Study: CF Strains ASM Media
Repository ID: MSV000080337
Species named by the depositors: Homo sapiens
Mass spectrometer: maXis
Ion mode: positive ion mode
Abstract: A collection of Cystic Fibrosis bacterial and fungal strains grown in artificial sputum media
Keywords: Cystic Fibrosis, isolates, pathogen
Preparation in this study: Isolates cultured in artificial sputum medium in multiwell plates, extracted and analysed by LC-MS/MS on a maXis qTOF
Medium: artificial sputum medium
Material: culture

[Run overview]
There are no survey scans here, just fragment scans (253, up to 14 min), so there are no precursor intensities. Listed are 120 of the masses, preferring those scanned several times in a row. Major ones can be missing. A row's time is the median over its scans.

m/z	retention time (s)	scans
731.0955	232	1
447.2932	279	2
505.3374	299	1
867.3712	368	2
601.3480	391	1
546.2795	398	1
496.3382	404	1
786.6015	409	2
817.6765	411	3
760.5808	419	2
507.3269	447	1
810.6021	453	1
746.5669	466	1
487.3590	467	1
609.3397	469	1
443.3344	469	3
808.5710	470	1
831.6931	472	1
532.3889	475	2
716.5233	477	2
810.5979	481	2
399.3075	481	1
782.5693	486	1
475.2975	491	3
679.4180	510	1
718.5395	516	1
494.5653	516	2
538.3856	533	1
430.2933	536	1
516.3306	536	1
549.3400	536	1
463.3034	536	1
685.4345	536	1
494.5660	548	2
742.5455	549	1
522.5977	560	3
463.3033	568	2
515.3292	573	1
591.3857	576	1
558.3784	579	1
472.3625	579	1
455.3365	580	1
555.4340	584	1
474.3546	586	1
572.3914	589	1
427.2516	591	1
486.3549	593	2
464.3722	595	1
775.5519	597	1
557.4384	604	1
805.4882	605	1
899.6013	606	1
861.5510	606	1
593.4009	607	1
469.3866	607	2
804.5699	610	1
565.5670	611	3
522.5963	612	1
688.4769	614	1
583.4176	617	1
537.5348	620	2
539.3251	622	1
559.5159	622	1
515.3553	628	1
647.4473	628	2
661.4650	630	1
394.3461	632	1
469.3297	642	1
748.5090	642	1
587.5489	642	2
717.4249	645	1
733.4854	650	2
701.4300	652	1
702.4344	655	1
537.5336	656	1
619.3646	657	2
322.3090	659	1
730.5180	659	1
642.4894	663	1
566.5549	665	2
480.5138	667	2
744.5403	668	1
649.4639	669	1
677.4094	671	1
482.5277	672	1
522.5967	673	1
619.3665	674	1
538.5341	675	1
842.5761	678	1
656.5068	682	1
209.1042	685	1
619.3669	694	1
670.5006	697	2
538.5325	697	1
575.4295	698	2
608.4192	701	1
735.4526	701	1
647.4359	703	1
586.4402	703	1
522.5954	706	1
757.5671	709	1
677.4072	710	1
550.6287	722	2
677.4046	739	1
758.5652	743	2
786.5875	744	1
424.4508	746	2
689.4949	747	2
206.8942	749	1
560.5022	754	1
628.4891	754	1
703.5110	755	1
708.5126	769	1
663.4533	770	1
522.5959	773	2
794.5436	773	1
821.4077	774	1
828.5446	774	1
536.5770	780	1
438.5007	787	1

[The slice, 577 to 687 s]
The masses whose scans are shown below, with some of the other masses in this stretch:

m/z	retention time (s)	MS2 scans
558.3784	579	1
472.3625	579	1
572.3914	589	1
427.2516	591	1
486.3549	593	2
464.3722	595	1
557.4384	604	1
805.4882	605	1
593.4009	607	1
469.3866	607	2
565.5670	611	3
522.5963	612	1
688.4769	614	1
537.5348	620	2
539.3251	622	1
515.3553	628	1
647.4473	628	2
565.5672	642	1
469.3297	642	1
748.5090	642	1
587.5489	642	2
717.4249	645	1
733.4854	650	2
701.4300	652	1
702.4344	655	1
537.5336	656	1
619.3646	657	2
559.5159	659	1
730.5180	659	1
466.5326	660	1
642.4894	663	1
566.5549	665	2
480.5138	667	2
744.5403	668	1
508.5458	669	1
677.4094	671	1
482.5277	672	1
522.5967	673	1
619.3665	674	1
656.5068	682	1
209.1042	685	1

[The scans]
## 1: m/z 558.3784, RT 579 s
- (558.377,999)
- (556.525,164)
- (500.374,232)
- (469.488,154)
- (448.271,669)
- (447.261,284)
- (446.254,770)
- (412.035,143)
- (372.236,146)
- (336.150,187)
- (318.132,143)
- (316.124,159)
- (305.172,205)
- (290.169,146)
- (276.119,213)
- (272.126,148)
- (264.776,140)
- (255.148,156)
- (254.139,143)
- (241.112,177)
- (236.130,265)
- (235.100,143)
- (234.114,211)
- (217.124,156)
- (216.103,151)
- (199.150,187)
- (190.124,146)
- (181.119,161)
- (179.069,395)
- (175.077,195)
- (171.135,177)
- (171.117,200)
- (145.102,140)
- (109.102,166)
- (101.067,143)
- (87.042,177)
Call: By mass alone: 171.117 C13H15+, 145.102 C11H13+, 109.102 C8H13+.

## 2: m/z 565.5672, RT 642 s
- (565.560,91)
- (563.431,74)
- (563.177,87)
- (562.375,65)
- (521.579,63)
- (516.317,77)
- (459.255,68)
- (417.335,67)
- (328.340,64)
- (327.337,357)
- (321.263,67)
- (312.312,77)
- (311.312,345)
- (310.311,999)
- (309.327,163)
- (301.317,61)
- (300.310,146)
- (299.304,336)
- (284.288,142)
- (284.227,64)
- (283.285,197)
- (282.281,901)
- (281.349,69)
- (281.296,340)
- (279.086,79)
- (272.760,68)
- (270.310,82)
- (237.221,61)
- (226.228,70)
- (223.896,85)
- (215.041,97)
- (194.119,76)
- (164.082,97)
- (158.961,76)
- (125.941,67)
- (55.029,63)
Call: Likely N-[2-(hexadecanoylamino)ethyl]octadecanamide, CCCCCCCCCCCCCCCCCC(=O)NCCNC(=O)CCCCCCCCCCCCCCC or a close isomer (C36H72N2O2, [M+H]+). Class: Fatty Acyls.
Annotated peaks: 55.029: C2H3N2+ | 237.221: C16H29O+ | 281.296: C18H37N2+ | 282.281: C18H36NO+ | 299.304: C18H39N2O+ | 309.327: C20H41N2+ | 310.311: C20H40NO+ | 327.337: C20H43N2O+ | 521.579: C35H73N2+ loss of CO2

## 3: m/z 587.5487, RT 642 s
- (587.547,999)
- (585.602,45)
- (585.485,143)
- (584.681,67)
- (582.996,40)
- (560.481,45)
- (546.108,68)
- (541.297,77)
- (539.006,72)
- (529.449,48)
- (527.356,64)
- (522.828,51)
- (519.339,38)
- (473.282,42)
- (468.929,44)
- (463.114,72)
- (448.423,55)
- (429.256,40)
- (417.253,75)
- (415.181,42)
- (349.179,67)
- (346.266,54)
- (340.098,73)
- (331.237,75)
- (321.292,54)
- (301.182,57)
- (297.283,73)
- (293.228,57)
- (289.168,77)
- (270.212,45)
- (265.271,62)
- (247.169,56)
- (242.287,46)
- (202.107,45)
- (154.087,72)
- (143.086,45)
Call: Comes out with scan 2, and together they fit one molecule, C36H72N2O2, as [M+H]+ there and [M+Na]+ here. That would make the ion C36H72N2NaO2+.

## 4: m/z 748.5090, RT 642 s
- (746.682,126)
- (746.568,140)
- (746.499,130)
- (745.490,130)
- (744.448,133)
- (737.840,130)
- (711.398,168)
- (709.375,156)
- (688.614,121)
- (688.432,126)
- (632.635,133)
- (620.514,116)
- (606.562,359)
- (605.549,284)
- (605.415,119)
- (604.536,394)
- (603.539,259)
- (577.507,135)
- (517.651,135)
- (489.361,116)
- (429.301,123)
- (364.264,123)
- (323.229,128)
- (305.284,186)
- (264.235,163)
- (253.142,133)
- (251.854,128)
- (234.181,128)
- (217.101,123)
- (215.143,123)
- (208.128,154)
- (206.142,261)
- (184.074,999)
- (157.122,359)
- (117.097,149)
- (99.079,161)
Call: Ion formula probably C39H75NO10P+. This scan alone may not settle the call.

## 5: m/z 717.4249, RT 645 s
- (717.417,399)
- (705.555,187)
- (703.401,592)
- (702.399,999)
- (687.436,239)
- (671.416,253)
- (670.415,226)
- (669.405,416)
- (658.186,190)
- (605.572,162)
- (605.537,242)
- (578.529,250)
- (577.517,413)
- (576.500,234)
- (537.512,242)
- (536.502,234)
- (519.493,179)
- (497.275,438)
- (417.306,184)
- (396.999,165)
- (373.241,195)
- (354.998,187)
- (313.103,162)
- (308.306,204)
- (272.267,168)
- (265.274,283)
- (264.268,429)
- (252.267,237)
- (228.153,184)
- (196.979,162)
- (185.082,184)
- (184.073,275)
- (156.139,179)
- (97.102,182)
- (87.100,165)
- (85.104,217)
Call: Mass differences fit CH2O2 to 671.416. By mass alone: 97.102 C7H13+.

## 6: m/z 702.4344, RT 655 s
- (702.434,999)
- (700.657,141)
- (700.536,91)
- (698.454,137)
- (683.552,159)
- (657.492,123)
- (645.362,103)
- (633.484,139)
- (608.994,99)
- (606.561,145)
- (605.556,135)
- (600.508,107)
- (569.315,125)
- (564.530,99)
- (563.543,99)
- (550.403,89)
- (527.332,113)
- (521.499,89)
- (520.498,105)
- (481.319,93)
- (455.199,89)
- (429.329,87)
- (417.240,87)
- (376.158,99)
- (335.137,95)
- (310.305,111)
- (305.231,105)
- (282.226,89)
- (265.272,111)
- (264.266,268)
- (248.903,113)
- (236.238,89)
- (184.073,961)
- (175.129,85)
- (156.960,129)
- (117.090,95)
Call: Tentatively the lipid PS 30:3 (C36H64NO10P, [M+H]+).

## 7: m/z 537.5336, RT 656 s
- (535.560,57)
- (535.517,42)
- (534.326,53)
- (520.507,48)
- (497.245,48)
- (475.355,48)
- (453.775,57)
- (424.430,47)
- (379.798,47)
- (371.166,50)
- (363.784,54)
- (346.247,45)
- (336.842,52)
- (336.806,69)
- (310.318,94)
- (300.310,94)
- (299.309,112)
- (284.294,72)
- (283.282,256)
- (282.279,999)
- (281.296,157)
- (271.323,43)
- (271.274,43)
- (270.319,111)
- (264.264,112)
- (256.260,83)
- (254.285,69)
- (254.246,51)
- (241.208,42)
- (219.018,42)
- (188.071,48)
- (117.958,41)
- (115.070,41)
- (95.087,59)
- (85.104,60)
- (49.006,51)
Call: Likely formula C34H68N2O2 ([M+H]+, ion C34H69N2O2+). This scan alone may not settle the call.
Annotated peaks: 254.246: C16H32NO+ | 254.285: C17H36N+ | 271.274: C16H35N2O+ | 281.296: C18H37N2+ | 282.279: C18H36NO+ | 284.294: C18H38NO+ | 520.507: C34H66NO2+ loss of NH3
Chance of each structure for C34H68N2O2 [M+H]+: N-[2-(hexadecanoylamino)ethyl]hexadecanamide, CCCCCCCCCCCCCCCC(=O)NCCNC(=O)CCCCCCCCCCCCCCC (15%) | 2-hexyl-N-[2-(2-hexyldecanoylamino)ethyl]decanamide, CCCCCCCCC(CCCCCC)C(=O)NCCNC(=O)C(CCCCCC)CCCCCCCC (3%) | not listed (82%)

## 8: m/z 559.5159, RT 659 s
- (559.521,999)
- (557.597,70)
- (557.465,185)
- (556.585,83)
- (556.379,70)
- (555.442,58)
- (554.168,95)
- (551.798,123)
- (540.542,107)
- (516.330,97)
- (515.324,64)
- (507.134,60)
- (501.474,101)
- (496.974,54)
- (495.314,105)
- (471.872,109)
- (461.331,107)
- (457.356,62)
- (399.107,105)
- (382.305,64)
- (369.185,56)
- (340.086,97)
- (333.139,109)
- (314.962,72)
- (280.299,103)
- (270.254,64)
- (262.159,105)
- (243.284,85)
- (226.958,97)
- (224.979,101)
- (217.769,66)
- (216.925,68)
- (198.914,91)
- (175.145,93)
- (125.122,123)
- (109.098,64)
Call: Comes out with scan 7, and together they fit one molecule, C34H68N2O2, as [M+H]+ there and [M+Na]+ here. The ion is then C34H68N2NaO2+.

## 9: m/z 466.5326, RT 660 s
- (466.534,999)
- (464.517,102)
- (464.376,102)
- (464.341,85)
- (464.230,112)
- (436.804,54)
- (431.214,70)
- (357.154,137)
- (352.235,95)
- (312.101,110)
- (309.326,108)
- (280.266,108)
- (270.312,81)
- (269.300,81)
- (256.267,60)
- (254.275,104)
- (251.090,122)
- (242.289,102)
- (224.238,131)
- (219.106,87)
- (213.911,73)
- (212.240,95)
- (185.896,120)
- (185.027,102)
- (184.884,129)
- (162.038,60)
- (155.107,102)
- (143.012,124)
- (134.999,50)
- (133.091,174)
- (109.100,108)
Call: Ion formula probably C32H68N+. This scan alone may not settle the call. Much of the strong signal is not assigned to this ion.

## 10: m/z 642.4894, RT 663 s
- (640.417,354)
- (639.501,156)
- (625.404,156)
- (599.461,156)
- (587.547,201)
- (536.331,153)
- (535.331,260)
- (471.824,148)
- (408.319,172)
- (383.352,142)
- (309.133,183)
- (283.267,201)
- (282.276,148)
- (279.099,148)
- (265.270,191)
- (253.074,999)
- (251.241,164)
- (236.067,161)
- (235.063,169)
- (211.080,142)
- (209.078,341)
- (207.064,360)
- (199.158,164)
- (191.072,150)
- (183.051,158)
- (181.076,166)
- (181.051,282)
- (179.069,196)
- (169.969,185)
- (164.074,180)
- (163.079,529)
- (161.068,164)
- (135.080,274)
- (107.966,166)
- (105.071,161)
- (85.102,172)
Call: By mass alone: 105.071 C8H9+, 85.102 C6H13+.

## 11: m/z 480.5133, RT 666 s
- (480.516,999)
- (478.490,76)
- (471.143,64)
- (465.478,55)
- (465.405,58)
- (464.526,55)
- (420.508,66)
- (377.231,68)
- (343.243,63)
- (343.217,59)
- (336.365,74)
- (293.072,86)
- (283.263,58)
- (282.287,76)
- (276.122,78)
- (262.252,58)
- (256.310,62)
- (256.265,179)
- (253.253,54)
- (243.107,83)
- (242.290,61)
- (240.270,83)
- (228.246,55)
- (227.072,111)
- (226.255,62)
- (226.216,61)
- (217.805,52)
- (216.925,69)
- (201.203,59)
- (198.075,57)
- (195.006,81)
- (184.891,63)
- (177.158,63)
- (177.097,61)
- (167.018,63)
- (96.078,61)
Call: Ion formula probably C32H66NO+.

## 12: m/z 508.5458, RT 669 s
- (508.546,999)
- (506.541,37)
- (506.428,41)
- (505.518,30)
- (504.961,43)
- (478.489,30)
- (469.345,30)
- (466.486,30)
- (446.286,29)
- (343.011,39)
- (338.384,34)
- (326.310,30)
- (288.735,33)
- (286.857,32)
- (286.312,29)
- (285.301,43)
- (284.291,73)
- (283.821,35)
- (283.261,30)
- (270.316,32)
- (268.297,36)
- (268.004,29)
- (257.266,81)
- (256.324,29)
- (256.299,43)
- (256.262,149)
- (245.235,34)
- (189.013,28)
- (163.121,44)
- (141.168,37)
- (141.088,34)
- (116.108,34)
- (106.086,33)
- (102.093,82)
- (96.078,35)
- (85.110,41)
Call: Ion formula probably C34H70NO+.

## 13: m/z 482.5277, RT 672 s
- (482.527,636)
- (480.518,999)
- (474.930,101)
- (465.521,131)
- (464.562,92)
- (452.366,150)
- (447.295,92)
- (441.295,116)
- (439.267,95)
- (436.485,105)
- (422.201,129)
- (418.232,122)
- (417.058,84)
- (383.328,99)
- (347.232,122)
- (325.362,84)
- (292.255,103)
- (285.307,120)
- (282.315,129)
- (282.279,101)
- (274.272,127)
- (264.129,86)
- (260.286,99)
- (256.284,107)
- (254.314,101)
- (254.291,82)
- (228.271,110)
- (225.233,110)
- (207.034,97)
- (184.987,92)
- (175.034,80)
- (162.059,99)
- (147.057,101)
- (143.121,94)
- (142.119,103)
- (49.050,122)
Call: Mass differences fit C2H6O to 436.485. Formula candidates: C32H68NO+, score 0.20.

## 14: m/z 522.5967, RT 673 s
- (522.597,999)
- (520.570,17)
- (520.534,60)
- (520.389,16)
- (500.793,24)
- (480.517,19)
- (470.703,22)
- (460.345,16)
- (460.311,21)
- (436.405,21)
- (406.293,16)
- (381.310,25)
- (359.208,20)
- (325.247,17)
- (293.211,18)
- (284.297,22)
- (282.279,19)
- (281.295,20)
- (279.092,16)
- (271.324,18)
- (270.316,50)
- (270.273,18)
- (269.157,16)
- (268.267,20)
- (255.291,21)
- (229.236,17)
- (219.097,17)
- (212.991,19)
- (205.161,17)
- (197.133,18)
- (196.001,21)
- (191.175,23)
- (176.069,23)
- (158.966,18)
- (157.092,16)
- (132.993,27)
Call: Ion formula probably C36H76N+.

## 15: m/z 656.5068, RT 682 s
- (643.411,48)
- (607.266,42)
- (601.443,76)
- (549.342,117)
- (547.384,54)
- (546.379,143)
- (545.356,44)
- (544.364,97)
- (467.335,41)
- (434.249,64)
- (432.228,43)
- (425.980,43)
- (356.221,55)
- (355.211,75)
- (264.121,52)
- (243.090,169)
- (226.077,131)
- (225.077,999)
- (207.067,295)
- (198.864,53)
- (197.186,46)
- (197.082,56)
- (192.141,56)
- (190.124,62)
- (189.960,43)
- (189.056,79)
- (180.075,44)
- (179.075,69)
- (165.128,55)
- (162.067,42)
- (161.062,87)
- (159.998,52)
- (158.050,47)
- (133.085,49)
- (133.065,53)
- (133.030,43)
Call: Ion formula probably C37H70NO8+. The call may need more than this one scan.
Annotated peaks: 133.065: C9H9O+ | 165.128: C11H17O+ | 189.056: C11H9O3+ | 190.124: C12H16NO+ | 197.082: C10H13O4+ | 207.067: C11H11O4+ | 225.077: C11H13O5+ | 355.211: C19H31O6+ | 356.221: C22H30NO3+ | 467.335: C27H47O6+

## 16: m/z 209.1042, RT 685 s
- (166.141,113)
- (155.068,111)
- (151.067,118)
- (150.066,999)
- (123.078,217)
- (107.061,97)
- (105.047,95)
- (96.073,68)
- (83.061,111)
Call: Ion formula probably C9H13N4O2+.
Annotated peaks: 83.061: C4H7N2+ | 107.061: C6H7N2+ | 150.066: C7H8N3O+ loss of C2H5NO

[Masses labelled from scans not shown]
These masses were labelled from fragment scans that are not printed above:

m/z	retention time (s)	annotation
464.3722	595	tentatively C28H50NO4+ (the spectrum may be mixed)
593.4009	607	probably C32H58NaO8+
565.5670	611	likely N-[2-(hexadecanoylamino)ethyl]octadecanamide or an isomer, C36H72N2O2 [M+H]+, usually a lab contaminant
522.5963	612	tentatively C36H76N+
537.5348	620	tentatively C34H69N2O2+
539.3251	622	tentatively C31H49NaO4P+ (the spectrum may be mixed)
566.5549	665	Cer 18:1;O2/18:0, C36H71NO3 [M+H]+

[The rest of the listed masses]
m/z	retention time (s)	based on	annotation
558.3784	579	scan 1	unassigned
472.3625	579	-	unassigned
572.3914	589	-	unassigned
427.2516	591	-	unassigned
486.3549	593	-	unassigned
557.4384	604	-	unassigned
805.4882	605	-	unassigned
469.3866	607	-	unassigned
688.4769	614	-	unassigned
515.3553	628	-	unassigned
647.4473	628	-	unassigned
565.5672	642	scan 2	likely N-[2-(hexadecanoylamino)ethyl]octadecanamide or an isomer, C36H72N2O2 [M+H]+, usually a lab contaminant
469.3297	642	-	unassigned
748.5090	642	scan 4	tentatively C39H75NO10P+
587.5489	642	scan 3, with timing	probably [M+Na]+ of the molecule that gives 565.5672 (likely N-[2-(hexadecanoylamino)ethyl]octadecanamide or an isomer), usually a lab contaminant
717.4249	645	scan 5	unassigned
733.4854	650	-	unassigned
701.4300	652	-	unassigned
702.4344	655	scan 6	tentatively PS 30:3, C36H64NO10P [M+H]+
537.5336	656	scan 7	probably C34H68N2O2 [M+H]+
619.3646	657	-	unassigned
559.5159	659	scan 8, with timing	probably [M+Na]+ of the molecule that gives 537.5336 (C34H68N2O2)
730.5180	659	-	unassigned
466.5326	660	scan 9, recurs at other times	tentatively C32H68N+ (the spectrum may be mixed) (perhaps background, or a peak's tail)
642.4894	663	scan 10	unassigned
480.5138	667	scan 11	tentatively C32H66NO+
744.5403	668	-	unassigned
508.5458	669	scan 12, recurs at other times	tentatively C34H70NO+ (perhaps background, or a peak's tail)
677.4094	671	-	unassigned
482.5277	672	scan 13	unassigned
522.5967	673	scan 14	tentatively C36H76N+
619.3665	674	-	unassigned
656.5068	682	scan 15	tentatively C37H70NO8+
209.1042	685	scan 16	tentatively C9H13N4O2+

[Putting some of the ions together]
- At 642 s, 2 masses probably come from one molecule, likely N-[2-(hexadecanoylamino)ethyl]octadecanamide or an isomer (C36H72N2O2), usually a lab contaminant: 565.5672 [M+H]+ and 587.5489 [M+Na]+.
- At 656 s, 2 masses probably come from one molecule, C34H68N2O2: 537.5336 [M+H]+ and 559.5159 [M+Na]+.